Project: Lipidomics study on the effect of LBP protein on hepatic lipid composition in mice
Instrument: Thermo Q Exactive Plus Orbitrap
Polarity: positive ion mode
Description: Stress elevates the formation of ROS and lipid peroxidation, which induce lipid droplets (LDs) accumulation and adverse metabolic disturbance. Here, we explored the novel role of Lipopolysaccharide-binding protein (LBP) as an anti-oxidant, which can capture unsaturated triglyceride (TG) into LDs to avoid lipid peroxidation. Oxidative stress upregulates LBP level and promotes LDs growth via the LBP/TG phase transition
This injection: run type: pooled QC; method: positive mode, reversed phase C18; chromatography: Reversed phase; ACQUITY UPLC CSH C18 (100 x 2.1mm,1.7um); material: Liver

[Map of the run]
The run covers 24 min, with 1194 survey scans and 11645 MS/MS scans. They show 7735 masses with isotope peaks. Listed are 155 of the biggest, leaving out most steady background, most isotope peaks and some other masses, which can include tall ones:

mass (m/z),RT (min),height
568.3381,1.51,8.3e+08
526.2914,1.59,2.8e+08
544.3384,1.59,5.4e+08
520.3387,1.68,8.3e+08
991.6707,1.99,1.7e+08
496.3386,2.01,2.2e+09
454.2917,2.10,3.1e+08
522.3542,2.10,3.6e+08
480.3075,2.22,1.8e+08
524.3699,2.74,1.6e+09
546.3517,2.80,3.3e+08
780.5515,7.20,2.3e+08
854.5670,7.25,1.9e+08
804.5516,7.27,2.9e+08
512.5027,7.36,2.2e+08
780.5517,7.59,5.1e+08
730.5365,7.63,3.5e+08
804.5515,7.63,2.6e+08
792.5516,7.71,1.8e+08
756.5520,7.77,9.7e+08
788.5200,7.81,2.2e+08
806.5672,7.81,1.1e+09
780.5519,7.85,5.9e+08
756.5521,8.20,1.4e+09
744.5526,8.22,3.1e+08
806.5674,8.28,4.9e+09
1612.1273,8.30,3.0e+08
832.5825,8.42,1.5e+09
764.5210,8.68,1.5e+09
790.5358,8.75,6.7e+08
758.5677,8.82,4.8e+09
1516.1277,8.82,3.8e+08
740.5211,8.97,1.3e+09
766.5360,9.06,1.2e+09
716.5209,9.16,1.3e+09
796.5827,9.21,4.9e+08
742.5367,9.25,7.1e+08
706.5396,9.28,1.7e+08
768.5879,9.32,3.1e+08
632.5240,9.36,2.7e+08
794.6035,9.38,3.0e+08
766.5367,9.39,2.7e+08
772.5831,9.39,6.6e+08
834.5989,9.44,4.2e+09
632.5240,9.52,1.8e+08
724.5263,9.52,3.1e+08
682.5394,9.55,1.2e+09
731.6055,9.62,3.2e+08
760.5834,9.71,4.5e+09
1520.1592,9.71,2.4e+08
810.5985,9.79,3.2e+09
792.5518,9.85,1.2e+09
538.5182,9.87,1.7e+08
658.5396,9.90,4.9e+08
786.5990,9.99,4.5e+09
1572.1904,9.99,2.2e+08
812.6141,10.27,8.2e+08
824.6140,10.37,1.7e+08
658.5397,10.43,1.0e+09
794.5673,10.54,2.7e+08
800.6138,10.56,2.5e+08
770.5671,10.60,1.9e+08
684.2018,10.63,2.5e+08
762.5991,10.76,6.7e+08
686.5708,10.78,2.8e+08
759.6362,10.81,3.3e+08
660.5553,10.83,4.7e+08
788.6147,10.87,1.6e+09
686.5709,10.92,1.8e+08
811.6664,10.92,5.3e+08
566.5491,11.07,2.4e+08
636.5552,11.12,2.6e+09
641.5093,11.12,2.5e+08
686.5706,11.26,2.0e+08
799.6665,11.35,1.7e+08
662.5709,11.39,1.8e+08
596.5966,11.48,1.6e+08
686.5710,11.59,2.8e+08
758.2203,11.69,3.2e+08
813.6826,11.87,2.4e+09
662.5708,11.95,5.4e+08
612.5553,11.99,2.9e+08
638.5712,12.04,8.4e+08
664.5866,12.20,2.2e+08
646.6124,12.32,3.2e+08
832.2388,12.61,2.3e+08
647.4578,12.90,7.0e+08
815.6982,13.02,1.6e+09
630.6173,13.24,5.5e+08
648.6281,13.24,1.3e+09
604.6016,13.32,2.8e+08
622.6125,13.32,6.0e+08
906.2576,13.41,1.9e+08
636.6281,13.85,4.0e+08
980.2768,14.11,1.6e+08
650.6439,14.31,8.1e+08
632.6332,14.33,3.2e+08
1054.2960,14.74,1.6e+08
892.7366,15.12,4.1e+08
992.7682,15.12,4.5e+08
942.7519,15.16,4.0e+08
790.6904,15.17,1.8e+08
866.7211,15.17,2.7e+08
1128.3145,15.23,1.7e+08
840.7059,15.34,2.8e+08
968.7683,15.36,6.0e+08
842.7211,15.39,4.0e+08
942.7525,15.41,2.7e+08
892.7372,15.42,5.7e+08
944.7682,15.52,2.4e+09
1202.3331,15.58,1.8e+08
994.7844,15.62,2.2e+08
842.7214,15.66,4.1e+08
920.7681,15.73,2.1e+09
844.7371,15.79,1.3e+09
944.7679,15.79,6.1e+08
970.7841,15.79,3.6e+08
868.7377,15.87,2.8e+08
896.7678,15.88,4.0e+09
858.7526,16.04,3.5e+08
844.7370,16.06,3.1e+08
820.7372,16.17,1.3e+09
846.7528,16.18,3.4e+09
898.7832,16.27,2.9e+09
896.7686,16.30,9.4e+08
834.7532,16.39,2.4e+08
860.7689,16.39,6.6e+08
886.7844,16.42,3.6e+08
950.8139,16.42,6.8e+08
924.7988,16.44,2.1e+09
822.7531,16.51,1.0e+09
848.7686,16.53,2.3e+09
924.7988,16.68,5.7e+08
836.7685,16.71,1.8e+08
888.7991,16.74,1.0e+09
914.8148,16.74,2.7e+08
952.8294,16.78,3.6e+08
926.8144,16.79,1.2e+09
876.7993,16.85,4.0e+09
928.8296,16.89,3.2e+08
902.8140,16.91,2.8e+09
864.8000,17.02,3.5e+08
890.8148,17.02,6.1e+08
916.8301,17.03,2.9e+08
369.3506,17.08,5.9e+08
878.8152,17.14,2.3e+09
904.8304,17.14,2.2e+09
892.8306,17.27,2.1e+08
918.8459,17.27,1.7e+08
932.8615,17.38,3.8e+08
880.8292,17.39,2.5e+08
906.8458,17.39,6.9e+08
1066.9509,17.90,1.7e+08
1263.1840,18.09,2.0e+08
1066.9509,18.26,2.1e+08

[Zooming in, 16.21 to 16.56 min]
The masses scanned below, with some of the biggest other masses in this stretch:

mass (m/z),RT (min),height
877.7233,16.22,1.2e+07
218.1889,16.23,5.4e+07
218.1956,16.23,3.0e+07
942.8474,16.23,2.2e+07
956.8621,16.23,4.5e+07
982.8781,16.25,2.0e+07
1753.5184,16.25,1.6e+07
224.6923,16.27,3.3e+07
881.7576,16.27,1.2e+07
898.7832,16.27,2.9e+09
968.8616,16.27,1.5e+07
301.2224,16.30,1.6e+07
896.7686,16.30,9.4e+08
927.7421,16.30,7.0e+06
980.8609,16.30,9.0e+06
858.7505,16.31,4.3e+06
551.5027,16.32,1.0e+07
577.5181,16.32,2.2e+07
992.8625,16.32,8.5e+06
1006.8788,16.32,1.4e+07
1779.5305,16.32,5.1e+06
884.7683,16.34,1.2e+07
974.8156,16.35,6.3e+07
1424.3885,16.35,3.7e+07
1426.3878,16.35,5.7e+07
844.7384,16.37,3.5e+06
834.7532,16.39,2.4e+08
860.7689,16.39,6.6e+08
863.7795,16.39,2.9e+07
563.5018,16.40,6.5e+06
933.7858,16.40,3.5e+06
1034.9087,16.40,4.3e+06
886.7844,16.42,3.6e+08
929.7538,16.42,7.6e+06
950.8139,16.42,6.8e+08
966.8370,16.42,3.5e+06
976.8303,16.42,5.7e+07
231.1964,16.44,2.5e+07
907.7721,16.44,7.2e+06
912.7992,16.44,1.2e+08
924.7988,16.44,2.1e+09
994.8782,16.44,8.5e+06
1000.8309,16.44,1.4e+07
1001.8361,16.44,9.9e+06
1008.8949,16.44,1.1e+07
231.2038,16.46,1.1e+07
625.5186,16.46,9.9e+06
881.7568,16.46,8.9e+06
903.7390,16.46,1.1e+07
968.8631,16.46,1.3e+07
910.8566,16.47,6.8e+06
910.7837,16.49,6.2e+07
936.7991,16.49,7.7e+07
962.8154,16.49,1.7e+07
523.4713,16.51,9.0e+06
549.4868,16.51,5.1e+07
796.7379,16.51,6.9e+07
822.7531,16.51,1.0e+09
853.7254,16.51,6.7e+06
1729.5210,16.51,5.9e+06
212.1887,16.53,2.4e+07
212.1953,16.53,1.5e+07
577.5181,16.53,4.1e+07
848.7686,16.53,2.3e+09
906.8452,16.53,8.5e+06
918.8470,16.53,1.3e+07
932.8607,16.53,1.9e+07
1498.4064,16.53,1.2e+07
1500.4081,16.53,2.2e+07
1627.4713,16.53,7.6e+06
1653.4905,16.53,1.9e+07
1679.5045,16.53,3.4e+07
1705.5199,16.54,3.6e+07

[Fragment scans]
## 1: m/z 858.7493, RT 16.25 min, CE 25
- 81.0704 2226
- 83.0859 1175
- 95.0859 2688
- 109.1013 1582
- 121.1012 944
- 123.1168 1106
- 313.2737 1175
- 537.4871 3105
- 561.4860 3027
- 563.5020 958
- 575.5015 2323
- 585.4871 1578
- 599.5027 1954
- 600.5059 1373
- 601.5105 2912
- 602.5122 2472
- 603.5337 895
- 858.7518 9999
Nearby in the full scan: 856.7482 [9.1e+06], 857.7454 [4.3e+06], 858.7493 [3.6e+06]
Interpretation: Ion formula C54H100NO6+; adduct and structure open.
Peaks: 81.0704 = C6H9+; 83.0859 = C6H11+; 95.0859 = C7H11+; 109.1013 = C8H13+; 121.1012 = C9H13+; 123.1168 = C9H15+; 313.2737 = C19H37O3+; 537.4871 = C34H65O4+; 563.5020 = C36H67O4+; 585.4871 = C38H65O4+; 599.5027 = C39H67O4+; 603.5337 = C39H71O4+; 858.7518 = C54H100NO6+ precursor

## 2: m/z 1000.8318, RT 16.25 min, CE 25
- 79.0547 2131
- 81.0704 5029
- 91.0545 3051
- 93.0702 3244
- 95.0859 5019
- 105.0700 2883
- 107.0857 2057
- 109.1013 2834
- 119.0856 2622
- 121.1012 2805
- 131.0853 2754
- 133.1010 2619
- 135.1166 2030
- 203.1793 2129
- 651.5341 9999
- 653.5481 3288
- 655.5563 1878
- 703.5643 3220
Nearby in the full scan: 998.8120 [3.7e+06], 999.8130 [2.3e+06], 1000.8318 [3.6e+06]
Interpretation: Level 3: TG 62:10 | C65H106O6 | [M+NH4]+. Sum composition; the individual chains are not resolved.
Peaks: 79.0547 = C6H7+; 81.0704 = C6H9+; 91.0545 = C7H7+; 93.0702 = C7H9+; 95.0859 = C7H11+; 105.0700 = C8H9+; 107.0857 = C8H11+; 109.1013 = C8H13+; 119.0856 = C9H11+; 121.1012 = C9H13+; 131.0853 = C10H11+; 133.1010 = C10H13+; 135.1166 = C10H15+; 203.1793 = C15H23+; 651.5341 = C43H71O4+; 655.5563 = C42H73NO4+•; 703.5643 = C47H75O4+

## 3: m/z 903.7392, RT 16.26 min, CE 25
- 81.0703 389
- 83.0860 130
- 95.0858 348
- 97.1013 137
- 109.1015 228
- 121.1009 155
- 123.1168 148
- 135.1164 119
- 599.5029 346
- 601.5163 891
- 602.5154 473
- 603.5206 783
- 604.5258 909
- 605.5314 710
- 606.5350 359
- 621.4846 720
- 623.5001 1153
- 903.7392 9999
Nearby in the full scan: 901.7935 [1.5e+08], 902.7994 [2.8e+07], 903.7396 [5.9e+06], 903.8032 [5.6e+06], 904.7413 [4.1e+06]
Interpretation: Likely formula C57H100O6 ([M+Na]+, ion C57H100NaO6+). Likely class: Glycerolipids.
Peaks: 81.0703 = C6H9+; 83.0860 = C6H11+; 95.0858 = C7H11+; 97.1013 = C7H13+; 109.1015 = C8H13+; 121.1009 = C9H13+; 123.1168 = C9H15+; 135.1164 = C10H15+; 601.5163 = C37H70NaO4+; 605.5314 = C42H69O2+; 606.5350 = C40H71NaO2+•; 621.4846 = C39H66NaO4+; 623.5001 = C39H68NaO4+; 903.7392 = C57H100NaO6+ precursor

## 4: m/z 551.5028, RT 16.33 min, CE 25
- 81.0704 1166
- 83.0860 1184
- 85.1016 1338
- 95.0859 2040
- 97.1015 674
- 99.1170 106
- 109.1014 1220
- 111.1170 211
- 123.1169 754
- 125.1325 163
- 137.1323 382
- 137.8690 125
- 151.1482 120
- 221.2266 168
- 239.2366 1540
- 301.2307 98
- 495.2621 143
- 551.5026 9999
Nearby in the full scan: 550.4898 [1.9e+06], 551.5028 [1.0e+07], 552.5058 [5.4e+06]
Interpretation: Ion formula C35H67O4+; adduct and structure open. Likely class: Glycerolipids.
Peaks: 81.0704 = C6H9+; 83.0860 = C6H11+; 85.1016 = C6H13+; 95.0859 = C7H11+; 97.1015 = C7H13+; 99.1170 = C7H15+; 109.1014 = C8H13+; 111.1170 = C8H15+; 123.1169 = C9H15+; 125.1325 = C9H17+; 137.1323 = C10H17+; 151.1482 = C11H19+; 221.2266 = C16H29+; 239.2366 = C16H31O+; 551.5026 = C35H67O4+ precursor

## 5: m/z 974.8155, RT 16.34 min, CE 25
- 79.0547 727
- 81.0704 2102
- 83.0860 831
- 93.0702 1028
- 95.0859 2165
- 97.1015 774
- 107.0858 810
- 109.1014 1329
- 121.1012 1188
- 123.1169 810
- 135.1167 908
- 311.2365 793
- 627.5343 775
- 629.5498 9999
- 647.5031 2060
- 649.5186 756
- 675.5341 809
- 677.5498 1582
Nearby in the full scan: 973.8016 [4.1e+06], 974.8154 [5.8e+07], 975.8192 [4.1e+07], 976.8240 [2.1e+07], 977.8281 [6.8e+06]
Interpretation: Lipid: TG 60:9 (C63H104O6, [M+NH4]+).
Peaks: 79.0547 = C6H7+; 81.0704 = C6H9+; 83.0860 = C6H11+; 93.0702 = C7H9+; 95.0859 = C7H11+; 97.1015 = C7H13+; 107.0858 = C8H11+; 109.1014 = C8H13+; 121.1012 = C9H13+; 123.1169 = C9H15+; 135.1167 = C10H15+; 311.2365 = C22H31O+; 627.5343 = C41H71O4+; 629.5498 = C41H73O4+; 647.5031 = C43H67O4+; 649.5186 = C43H69O4+; 675.5341 = C45H71O4+; 677.5498 = C45H73O4+

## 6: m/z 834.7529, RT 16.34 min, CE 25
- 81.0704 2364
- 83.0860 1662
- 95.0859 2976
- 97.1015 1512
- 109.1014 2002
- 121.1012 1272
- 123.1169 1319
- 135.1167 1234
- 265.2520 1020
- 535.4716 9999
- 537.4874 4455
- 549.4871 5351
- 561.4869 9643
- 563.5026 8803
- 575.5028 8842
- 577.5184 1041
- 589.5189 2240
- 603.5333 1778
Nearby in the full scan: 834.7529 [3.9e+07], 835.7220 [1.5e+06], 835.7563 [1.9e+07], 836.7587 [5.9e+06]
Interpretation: triacylglycerol; TG 49:2; C52H96O6; [M+NH4]+.
Peaks: 81.0704 = C6H9+; 83.0860 = C6H11+; 95.0859 = C7H11+; 97.1015 = C7H13+; 109.1014 = C8H13+; 121.1012 = C9H13+; 123.1169 = C9H15+; 135.1167 = C10H15+; 265.2520 = C18H33O+; 535.4716 = C34H63O4+; 537.4874 = C34H65O4+; 549.4871 = C35H65O4+; 561.4869 = C36H65O4+; 563.5026 = C36H67O4+; 575.5028 = C37H67O4+; 577.5184 = C37H69O4+; 589.5189 = C38H69O4+; 603.5333 = C39H71O4+

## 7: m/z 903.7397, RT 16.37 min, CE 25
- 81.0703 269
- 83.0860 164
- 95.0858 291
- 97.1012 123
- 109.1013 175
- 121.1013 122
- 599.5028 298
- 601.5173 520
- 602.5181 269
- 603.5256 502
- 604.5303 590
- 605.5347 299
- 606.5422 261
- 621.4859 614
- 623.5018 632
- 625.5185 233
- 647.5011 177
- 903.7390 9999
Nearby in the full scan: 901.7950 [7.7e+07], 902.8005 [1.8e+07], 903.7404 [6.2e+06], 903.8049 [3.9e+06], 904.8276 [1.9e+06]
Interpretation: Best ion formula, uncertain: C57H100NaO6+.
Peaks: 81.0703 = C6H9+; 83.0860 = C6H11+; 95.0858 = C7H11+; 97.1012 = C7H13+; 109.1013 = C8H13+; 121.1013 = C9H13+; 621.4859 = C39H66NaO4+; 647.5011 = C41H68NaO4+; 903.7390 = C57H100NaO6+ precursor

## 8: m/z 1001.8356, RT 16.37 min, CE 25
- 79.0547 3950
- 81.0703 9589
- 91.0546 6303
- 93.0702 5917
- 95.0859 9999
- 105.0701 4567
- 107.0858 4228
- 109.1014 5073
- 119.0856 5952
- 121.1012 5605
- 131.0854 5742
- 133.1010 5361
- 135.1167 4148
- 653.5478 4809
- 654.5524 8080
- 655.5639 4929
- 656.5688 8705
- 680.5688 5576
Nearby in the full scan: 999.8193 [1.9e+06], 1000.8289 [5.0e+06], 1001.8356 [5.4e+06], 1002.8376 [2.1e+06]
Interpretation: Best ion formula, uncertain: C65H110NO6+.

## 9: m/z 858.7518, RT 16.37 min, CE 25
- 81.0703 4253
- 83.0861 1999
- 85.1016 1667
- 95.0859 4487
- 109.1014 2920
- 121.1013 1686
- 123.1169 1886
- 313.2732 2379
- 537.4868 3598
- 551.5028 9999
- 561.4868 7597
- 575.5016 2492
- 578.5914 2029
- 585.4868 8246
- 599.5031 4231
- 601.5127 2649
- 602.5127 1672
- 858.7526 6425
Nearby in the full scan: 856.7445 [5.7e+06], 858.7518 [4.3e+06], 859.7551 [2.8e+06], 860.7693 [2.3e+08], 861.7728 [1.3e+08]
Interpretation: [M+NH4]+ of TG 51:4, C54H96O6 (rule-based lipid annotation).
Peaks: 81.0703 = C6H9+; 83.0861 = C6H11+; 85.1016 = C6H13+; 95.0859 = C7H11+; 109.1014 = C8H13+; 121.1013 = C9H13+; 123.1169 = C9H15+; 313.2732 = C19H37O3+; 537.4868 = C34H65O4+; 551.5028 = C35H67O4+; 561.4868 = C36H65O4+; 585.4868 = C38H65O4+; 599.5031 = C39H67O4+; 602.5127 = C38H68NO4+; 858.7526 = C54H100NO6+ precursor

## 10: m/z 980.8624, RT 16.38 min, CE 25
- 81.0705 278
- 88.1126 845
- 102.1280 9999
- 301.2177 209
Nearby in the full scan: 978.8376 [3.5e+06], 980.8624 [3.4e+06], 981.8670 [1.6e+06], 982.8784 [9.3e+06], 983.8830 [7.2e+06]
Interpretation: Best ion formula, uncertain: C63H114NO6+. Likely class: Glycerolipids. This scan alone may not settle the call.

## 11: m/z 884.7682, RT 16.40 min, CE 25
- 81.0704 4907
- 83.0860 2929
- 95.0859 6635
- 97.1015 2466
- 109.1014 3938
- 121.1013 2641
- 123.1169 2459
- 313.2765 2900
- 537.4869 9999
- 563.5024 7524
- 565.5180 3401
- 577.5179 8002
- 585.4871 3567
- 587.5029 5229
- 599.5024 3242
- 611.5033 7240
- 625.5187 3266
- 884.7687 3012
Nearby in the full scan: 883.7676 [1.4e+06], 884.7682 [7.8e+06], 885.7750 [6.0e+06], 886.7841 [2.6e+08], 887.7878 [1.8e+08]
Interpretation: Ion formula C56H102NO6+; adduct and structure open. Likely class: Glycerolipids.
Peaks: 81.0704 = C6H9+; 83.0860 = C6H11+; 95.0859 = C7H11+; 97.1015 = C7H13+; 109.1014 = C8H13+; 121.1013 = C9H13+; 123.1169 = C9H15+; 313.2765 = C22H35N+•; 537.4869 = C34H65O4+; 563.5024 = C36H67O4+; 565.5180 = C36H69O4+; 577.5179 = C37H69O4+; 585.4871 = C38H65O4+; 587.5029 = C38H67O4+; 599.5024 = C39H67O4+; 611.5033 = C40H67O4+; 625.5187 = C41H69O4+; 884.7687 = C56H102NO6+ precursor

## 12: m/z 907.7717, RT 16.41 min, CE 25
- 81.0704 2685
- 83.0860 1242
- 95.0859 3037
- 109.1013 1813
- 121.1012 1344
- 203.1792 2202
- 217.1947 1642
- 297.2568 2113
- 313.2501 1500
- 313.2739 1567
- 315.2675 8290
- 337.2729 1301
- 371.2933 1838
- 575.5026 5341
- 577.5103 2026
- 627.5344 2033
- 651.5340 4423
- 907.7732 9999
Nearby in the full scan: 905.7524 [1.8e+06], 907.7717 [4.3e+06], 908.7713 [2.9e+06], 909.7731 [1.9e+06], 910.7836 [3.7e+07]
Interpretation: Likely formula C59H102O6 ([M+H]+, ion C59H103O6+). Likely class: Glycerolipids.
Peaks: 81.0704 = C6H9+; 83.0860 = C6H11+; 95.0859 = C7H11+; 109.1013 = C8H13+; 121.1012 = C9H13+; 203.1792 = C15H23+; 217.1947 = C16H25+; 313.2739 = C19H37O3+; 315.2675 = C22H35O+; 337.2729 = C21H37O3+; 575.5026 = C37H67O4+; 627.5344 = C41H71O4+; 651.5340 = C43H71O4+; 907.7732 = C59H103O6+ precursor

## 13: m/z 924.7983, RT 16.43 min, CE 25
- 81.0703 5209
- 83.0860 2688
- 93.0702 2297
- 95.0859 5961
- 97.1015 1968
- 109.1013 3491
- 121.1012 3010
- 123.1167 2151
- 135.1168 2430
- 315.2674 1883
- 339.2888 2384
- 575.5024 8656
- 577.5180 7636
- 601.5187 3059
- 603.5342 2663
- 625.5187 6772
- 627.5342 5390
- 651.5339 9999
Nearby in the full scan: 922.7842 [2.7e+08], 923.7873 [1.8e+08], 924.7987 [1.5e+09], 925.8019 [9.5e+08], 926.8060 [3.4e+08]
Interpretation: Comes out with scan 12, and the two masses fit one molecule, C59H102O6, as [M+H]+ there and [M+NH4]+ here. triacylglycerol; TG 56:6; C59H102O6; [M+NH4]+.
Peaks: 81.0703 = C6H9+; 83.0860 = C6H11+; 93.0702 = C7H9+; 95.0859 = C7H11+; 97.1015 = C7H13+; 109.1013 = C8H13+; 121.1012 = C9H13+; 123.1167 = C9H15+; 135.1168 = C10H15+; 315.2674 = C22H35O+; 339.2888 = C21H39O3+; 575.5024 = C37H67O4+; 577.5180 = C37H69O4+; 601.5187 = C39H69O4+; 603.5342 = C39H71O4+; 625.5187 = C41H69O4+; 627.5342 = C41H71O4+; 651.5339 = C43H71O4+

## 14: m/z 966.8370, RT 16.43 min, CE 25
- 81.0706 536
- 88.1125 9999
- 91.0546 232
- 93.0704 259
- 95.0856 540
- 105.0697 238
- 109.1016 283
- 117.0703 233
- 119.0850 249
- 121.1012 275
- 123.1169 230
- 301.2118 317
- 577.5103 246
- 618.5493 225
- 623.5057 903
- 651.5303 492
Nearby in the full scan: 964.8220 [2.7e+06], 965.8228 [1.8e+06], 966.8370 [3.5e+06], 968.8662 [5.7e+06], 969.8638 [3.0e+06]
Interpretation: Small ions: 95.0856 C7H11+, 88.1125 C5H14N+, 81.0706 C6H9+.

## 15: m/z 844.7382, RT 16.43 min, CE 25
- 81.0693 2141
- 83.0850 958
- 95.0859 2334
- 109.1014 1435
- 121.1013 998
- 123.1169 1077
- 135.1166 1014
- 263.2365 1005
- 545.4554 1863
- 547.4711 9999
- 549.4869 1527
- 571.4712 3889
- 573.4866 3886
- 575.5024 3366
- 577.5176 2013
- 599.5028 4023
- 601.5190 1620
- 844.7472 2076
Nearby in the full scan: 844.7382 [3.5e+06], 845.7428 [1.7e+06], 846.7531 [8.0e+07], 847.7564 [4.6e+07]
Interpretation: Likely formula C53H94O6 ([M+NH4]+, ion C53H98NO6+). Likely class: Glycerolipids.
Peaks: 81.0693 = C6H9+; 83.0850 = C6H11+; 95.0859 = C7H11+; 109.1014 = C8H13+; 121.1013 = C9H13+; 123.1169 = C9H15+; 135.1166 = C10H15+; 263.2365 = C18H31O+; 545.4554 = C35H61O4+; 547.4711 = C35H63O4+; 549.4869 = C35H65O4+; 571.4712 = C37H63O4+; 573.4866 = C37H65O4+; 575.5024 = C37H67O4+; 577.5176 = C37H69O4+; 599.5028 = C39H67O4+; 601.5190 = C39H69O4+; 844.7472 = C53H98NO6+ precursor

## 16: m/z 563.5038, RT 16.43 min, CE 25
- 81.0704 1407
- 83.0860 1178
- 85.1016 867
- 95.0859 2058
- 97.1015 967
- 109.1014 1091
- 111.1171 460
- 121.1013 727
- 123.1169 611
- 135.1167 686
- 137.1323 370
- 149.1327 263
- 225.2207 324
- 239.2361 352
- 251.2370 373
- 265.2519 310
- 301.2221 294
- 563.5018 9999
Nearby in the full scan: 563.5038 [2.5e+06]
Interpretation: Appears at about the same time as scan 6, which has this ion among its fragments, so it may be a piece broken off in the ion source. Without that clue: Likely formula C36H68O5 ([M+H-H2O]+, ion C36H67O4+). Likely class: Glycerolipids.
Peaks: 81.0704 = C6H9+; 83.0860 = C6H11+; 85.1016 = C6H13+; 95.0859 = C7H11+; 97.1015 = C7H13+; 109.1014 = C8H13+; 111.1171 = C8H15+; 121.1013 = C9H13+; 123.1169 = C9H15+; 135.1167 = C10H15+; 137.1323 = C10H17+; 149.1327 = C11H17+; 225.2207 = C15H29O+; 251.2370 = C17H31O+; 265.2519 = C18H33O+; 563.5018 = C36H67O4+ precursor

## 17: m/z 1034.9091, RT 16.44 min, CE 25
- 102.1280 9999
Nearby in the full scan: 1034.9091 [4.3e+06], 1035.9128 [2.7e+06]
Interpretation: Best ion formula, uncertain: C67H120NO6+. This scan alone may not settle the call.

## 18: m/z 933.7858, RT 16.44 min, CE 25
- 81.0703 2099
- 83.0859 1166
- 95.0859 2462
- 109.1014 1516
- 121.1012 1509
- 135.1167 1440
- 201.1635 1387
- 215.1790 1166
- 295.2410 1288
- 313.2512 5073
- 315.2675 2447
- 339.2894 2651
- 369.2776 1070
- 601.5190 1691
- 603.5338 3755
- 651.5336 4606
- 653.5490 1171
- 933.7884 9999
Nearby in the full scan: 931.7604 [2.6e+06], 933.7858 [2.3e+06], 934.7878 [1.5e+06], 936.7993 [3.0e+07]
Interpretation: Best ion formula, uncertain: C61H105O6+. Likely class: Glycerolipids.
Peaks: 81.0703 = C6H9+; 83.0859 = C6H11+; 95.0859 = C7H11+; 109.1014 = C8H13+; 121.1012 = C9H13+; 135.1167 = C10H15+; 201.1635 = C15H21+; 215.1790 = C16H23+; 315.2675 = C22H35O+; 339.2894 = C21H39O3+; 601.5190 = C39H69O4+; 603.5338 = C39H71O4+; 651.5336 = C43H71O4+; 653.5490 = C43H73O4+; 933.7884 = C61H105O6+ precursor

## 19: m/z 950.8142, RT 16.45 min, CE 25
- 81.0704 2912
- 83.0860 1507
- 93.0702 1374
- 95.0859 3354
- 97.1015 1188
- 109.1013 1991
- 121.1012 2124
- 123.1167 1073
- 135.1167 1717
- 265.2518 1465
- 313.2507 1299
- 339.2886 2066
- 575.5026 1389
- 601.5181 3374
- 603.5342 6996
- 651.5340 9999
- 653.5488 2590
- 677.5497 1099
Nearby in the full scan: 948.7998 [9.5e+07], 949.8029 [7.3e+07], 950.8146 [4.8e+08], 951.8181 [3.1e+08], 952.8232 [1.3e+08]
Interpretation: [M+NH4]+ of TG 58:7, C61H104O6 (rule-based lipid annotation). Only the total of carbons and double bonds is known.
Peaks: 81.0704 = C6H9+; 83.0860 = C6H11+; 93.0702 = C7H9+; 95.0859 = C7H11+; 97.1015 = C7H13+; 109.1013 = C8H13+; 121.1012 = C9H13+; 123.1167 = C9H15+; 135.1167 = C10H15+; 339.2886 = C21H39O3+; 575.5026 = C37H67O4+; 601.5181 = C39H69O4+; 603.5342 = C39H71O4+; 651.5340 = C43H71O4+; 653.5488 = C43H73O4+; 677.5497 = C45H73O4+

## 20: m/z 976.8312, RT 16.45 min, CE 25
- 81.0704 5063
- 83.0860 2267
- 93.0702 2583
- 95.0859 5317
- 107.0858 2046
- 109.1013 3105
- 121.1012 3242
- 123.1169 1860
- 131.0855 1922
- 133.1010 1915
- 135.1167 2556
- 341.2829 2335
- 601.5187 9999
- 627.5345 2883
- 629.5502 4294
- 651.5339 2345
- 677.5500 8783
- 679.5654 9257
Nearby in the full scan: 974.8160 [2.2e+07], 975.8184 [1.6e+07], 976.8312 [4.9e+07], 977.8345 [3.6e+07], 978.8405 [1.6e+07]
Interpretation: triacylglycerol; TG 60:8; C63H106O6; [M+NH4]+.
Peaks: 81.0704 = C6H9+; 83.0860 = C6H11+; 93.0702 = C7H9+; 95.0859 = C7H11+; 107.0858 = C8H11+; 109.1013 = C8H13+; 121.1012 = C9H13+; 123.1169 = C9H15+; 131.0855 = C10H11+; 133.1010 = C10H13+; 135.1167 = C10H15+; 601.5187 = C39H69O4+; 627.5345 = C41H71O4+; 629.5502 = C41H73O4+; 651.5339 = C43H71O4+; 677.5500 = C45H73O4+; 679.5654 = C45H75O4+

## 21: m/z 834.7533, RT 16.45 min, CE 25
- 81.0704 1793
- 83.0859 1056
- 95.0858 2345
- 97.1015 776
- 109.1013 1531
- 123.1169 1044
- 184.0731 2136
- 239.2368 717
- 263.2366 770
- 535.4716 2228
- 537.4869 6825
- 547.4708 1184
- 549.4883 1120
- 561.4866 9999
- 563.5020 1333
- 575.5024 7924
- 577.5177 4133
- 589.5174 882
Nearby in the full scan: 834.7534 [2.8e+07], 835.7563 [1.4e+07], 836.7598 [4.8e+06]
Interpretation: Lipid: TG 49:2 (C52H96O6, [M+NH4]+).
Peaks: 81.0704 = C6H9+; 83.0859 = C6H11+; 95.0858 = C7H11+; 97.1015 = C7H13+; 109.1013 = C8H13+; 123.1169 = C9H15+; 239.2368 = C16H31O+; 263.2366 = C18H31O+; 535.4716 = C34H63O4+; 537.4869 = C34H65O4+; 547.4708 = C35H63O4+; 549.4883 = C35H65O4+; 561.4866 = C36H65O4+; 563.5020 = C36H67O4+; 575.5024 = C37H67O4+; 577.5177 = C37H69O4+; 589.5174 = C38H69O4+

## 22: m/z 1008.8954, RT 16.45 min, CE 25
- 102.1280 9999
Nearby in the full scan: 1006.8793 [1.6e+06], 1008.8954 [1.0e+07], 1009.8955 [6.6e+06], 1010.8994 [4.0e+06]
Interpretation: Best ion formula, uncertain: C65H118NO6+. Likely class: Glycerolipids. This scan alone may not settle the call.

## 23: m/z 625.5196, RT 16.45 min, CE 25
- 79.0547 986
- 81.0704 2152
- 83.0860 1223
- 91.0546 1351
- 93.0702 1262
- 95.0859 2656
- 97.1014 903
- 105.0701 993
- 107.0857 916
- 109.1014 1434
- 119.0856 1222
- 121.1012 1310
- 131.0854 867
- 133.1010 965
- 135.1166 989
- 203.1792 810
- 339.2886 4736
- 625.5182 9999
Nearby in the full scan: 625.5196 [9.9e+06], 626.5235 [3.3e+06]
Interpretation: Ion formula C41H69O4+; adduct and structure open. Likely class: Glycerolipids.
Peaks: 79.0547 = C6H7+; 81.0704 = C6H9+; 83.0860 = C6H11+; 91.0546 = C7H7+; 93.0702 = C7H9+; 95.0859 = C7H11+; 97.1014 = C7H13+; 105.0701 = C8H9+; 107.0857 = C8H11+; 109.1014 = C8H13+; 119.0856 = C9H11+; 121.1012 = C9H13+; 131.0854 = C10H11+; 133.1010 = C10H13+; 135.1166 = C10H15+; 203.1792 = C15H23+; 339.2886 = C21H39O3+; 625.5182 = C41H69O4+ precursor

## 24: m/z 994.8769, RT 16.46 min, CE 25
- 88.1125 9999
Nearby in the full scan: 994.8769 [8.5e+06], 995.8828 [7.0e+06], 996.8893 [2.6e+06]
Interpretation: Best ion formula, uncertain: C64H116NO6+. Likely class: Glycerolipids.

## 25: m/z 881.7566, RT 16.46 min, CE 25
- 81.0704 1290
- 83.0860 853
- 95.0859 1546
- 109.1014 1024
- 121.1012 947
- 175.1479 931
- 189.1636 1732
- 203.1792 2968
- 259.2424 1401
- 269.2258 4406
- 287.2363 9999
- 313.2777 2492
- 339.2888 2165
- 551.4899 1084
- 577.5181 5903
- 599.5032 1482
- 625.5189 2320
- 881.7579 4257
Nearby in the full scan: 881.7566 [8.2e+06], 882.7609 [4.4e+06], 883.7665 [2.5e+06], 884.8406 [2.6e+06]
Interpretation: This mass peaks at the same time as that of scan 3, and together they fit one molecule, C57H100O6, as [M+Na]+ there and [M+H]+ here. The ion is then C57H101O6+.
Peaks: 81.0704 = C6H9+; 83.0860 = C6H11+; 95.0859 = C7H11+; 109.1014 = C8H13+; 121.1012 = C9H13+; 175.1479 = C13H19+; 189.1636 = C14H21+; 203.1792 = C15H23+; 259.2424 = C19H31+; 269.2258 = C20H29+; 287.2363 = C20H31O+; 339.2888 = C21H39O3+; 577.5181 = C37H69O4+; 599.5032 = C39H67O4+; 625.5189 = C41H69O4+; 881.7579 = C57H101O6+ precursor

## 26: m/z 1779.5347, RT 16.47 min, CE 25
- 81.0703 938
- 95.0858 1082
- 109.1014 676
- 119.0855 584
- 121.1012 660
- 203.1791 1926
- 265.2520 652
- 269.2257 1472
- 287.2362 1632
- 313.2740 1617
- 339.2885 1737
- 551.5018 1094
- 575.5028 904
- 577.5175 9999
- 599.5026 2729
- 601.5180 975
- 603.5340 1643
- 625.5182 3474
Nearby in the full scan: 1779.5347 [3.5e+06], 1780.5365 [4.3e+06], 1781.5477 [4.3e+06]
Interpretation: Ion formula C114H204NO12+; adduct and structure open. Another ion of the same compound would help confirm this. Much of the strong signal is not assigned to this ion.

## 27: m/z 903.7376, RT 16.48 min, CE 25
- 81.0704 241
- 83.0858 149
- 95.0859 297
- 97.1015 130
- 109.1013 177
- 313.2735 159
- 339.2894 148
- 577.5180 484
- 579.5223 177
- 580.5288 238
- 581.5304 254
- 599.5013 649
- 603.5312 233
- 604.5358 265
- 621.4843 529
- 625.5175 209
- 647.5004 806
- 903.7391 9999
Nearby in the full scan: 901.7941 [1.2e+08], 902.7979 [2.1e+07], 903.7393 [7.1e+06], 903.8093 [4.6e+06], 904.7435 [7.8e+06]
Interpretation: Likely formula C57H100O6 ([M+Na]+, ion C57H100NaO6+). Likely class: Glycerolipids.
Peaks: 81.0704 = C6H9+; 83.0858 = C6H11+; 95.0859 = C7H11+; 97.1015 = C7H13+; 109.1013 = C8H13+; 313.2735 = C19H37O3+; 339.2894 = C21H39O3+; 599.5013 = C37H68NaO4+; 603.5312 = C37H72NaO4+; 621.4843 = C39H66NaO4+; 647.5004 = C41H68NaO4+; 903.7391 = C57H100NaO6+ precursor

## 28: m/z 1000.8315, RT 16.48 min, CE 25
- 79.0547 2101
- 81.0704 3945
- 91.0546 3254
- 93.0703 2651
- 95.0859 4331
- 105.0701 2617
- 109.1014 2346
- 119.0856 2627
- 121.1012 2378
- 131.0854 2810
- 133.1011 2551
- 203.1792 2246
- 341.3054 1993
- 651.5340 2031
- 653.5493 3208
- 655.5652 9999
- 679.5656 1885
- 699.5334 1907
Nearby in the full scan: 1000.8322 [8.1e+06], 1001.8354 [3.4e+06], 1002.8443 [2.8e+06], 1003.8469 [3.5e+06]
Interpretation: [M+NH4]+ of TG 62:10, C65H106O6 (rule-based lipid annotation). Only the total of carbons and double bonds is known.
Peaks: 79.0547 = C6H7+; 81.0704 = C6H9+; 91.0546 = C7H7+; 93.0703 = C7H9+; 95.0859 = C7H11+; 105.0701 = C8H9+; 109.1014 = C8H13+; 119.0856 = C9H11+; 121.1012 = C9H13+; 131.0854 = C10H11+; 133.1011 = C10H13+; 203.1792 = C15H23+; 341.3054 = C21H41O3+; 651.5340 = C43H71O4+; 653.5493 = C43H73O4+; 655.5652 = C43H75O4+; 679.5656 = C45H75O4+; 699.5334 = C47H71O4+

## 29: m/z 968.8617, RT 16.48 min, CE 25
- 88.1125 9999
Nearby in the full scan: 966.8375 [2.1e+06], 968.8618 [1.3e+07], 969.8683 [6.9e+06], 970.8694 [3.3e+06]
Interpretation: Best ion formula, uncertain: C62H114NO6+. This scan alone may not settle the call.

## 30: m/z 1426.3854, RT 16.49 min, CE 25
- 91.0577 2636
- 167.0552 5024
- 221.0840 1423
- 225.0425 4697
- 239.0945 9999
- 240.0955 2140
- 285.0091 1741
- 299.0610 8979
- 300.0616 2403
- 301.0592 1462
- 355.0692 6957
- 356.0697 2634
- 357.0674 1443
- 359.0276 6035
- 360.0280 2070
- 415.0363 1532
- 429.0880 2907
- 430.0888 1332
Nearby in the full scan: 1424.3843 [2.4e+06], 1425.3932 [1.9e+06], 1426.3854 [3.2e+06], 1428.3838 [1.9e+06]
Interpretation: Likely siloxane background ion.

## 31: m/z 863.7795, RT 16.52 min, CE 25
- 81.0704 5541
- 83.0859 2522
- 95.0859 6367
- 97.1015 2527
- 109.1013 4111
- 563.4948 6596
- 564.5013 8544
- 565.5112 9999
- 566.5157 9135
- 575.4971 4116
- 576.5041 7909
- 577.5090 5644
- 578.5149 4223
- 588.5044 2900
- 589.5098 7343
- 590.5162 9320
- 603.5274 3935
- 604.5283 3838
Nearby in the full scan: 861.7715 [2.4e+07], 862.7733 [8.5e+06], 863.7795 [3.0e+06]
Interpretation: Ion formula C53H103N2O6+; adduct and structure open. Another ion of the same compound would help confirm this.
Peaks: 81.0704 = C6H9+; 83.0859 = C6H11+; 95.0859 = C7H11+; 97.1015 = C7H13+; 109.1013 = C8H13+; 564.5013 = C35H66NO4+; 566.5157 = C35H68NO4+; 577.5090 = C36H67NO4+•; 578.5149 = C36H68NO4+; 589.5098 = C37H67NO4+•; 590.5162 = C37H68NO4+; 604.5283 = C38H70NO4+

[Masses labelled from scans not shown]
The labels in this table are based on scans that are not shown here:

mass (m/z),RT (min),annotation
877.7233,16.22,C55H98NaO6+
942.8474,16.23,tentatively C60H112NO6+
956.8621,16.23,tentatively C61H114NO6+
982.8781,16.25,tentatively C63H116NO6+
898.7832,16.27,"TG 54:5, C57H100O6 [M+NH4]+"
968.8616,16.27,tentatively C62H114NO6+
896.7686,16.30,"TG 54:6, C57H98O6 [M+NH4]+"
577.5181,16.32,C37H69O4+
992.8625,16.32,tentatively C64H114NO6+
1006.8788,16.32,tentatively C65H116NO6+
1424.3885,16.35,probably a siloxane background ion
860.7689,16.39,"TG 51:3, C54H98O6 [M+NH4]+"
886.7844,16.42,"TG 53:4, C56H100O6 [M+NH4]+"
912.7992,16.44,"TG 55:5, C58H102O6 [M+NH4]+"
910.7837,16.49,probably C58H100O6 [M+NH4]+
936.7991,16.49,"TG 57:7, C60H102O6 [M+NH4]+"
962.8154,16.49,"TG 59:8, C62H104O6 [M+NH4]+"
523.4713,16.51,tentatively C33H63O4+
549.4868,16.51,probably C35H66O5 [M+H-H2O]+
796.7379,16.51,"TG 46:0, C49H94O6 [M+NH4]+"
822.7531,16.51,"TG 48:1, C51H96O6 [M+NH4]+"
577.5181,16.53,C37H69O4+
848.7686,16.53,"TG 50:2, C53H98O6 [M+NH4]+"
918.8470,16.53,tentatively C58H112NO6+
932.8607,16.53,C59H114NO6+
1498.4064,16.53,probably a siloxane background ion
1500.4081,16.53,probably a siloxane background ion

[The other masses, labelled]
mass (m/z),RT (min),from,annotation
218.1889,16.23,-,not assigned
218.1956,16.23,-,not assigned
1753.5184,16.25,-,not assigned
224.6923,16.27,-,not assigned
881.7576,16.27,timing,probably [M+H]+ of the molecule that gives 898.7832 (TG 54:5)
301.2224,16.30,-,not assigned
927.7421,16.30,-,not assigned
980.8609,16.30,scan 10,tentatively C63H114NO6+
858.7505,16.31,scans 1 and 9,"TG 51:4, C54H96O6 [M+NH4]+"
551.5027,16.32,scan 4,C35H67O4+
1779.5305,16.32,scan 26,probably C114H204NO12+ (the spectrum may be mixed)
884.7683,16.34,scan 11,C56H102NO6+
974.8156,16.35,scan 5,"TG 60:9, C63H104O6 [M+NH4]+"
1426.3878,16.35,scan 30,probably a siloxane background ion
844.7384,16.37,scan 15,probably C53H94O6 [M+NH4]+
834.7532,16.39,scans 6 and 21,"TG 49:2, C52H96O6 [M+NH4]+"
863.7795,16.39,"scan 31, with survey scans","probably an isotope peak of 860.7689, and not the ion that its scan alone suggests"
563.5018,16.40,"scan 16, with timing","C36H67O4+, probably an in-source fragment of the molecule that gives 834.7532 (TG 49:2)"
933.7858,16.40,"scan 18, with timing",probably [M+H]+ of the molecule that gives 950.8139 (TG 58:7)
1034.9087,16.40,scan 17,tentatively C67H120NO6+
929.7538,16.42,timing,probably [M+Na]+ of the molecule that gives 924.7988 (TG 56:6)
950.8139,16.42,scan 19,"TG 58:7, C61H104O6 [M+NH4]+"
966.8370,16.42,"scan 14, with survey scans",probably an isotope peak of 965.8254
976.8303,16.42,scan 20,"TG 60:8, C63H106O6 [M+NH4]+"
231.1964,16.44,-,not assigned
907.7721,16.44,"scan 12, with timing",probably [M+H]+ of the molecule that gives 924.7988 (TG 56:6)
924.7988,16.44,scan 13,"TG 56:6, C59H102O6 [M+NH4]+"
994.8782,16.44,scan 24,tentatively C64H116NO6+
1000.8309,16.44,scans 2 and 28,"TG 62:10, C65H106O6 [M+NH4]+"
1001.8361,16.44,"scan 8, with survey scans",probably an isotope peak of 1000.8309
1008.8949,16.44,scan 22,tentatively C65H118NO6+
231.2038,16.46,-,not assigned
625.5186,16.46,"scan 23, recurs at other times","C41H69O4+ (perhaps background, or a peak's tail)"
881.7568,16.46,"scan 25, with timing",probably [M+H]+ of the molecule that gives 903.7390 (C57H100O6)
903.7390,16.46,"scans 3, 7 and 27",probably C57H100O6 [M+Na]+
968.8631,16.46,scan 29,tentatively C62H114NO6+
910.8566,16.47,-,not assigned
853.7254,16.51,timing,probably [M+Na]+ of the molecule that gives 848.7686 (TG 50:2)
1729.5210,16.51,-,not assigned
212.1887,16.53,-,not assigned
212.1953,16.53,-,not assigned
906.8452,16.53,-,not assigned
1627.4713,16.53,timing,probably [2M+NH4]+ of the molecule that gives 822.7531 (TG 48:1)
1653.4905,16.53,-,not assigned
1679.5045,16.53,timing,probably [2M+NH4]+ of the molecule that gives 848.7686 (TG 50:2)
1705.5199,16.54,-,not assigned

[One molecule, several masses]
- At 16.27 min, 2 masses probably come from one molecule, TG 54:5 (C57H100O6): 898.7832 [M+NH4]+ and 881.7576 [M+H]+.
- At 16.39 min, 2 masses probably come from one molecule, TG 49:2 (C52H96O6): 834.7532 [M+NH4]+ and 563.5018 fragment.
- At 16.42 min, 2 masses probably come from one molecule, TG 58:7 (C61H104O6): 950.8139 [M+NH4]+ and 933.7858 [M+H]+.
- At 16.44 min, 3 masses probably come from one molecule, TG 56:6 (C59H102O6): 924.7988 [M+NH4]+, 907.7721 [M+H]+ and 929.7538 [M+Na]+.
- At 16.46 min, 2 masses probably come from one molecule, C57H100O6: 903.7390 [M+Na]+ and 881.7568 [M+H]+.
- At 16.51 min, 2 masses probably come from one molecule, TG 48:1 (C51H96O6): 822.7531 [M+NH4]+ and 1627.4713 [2M+NH4]+.
- At 16.53 min, 3 masses probably come from one molecule, TG 50:2 (C53H98O6): 848.7686 [M+NH4]+, 853.7254 [M+Na]+ and 1679.5045 [2M+NH4]+.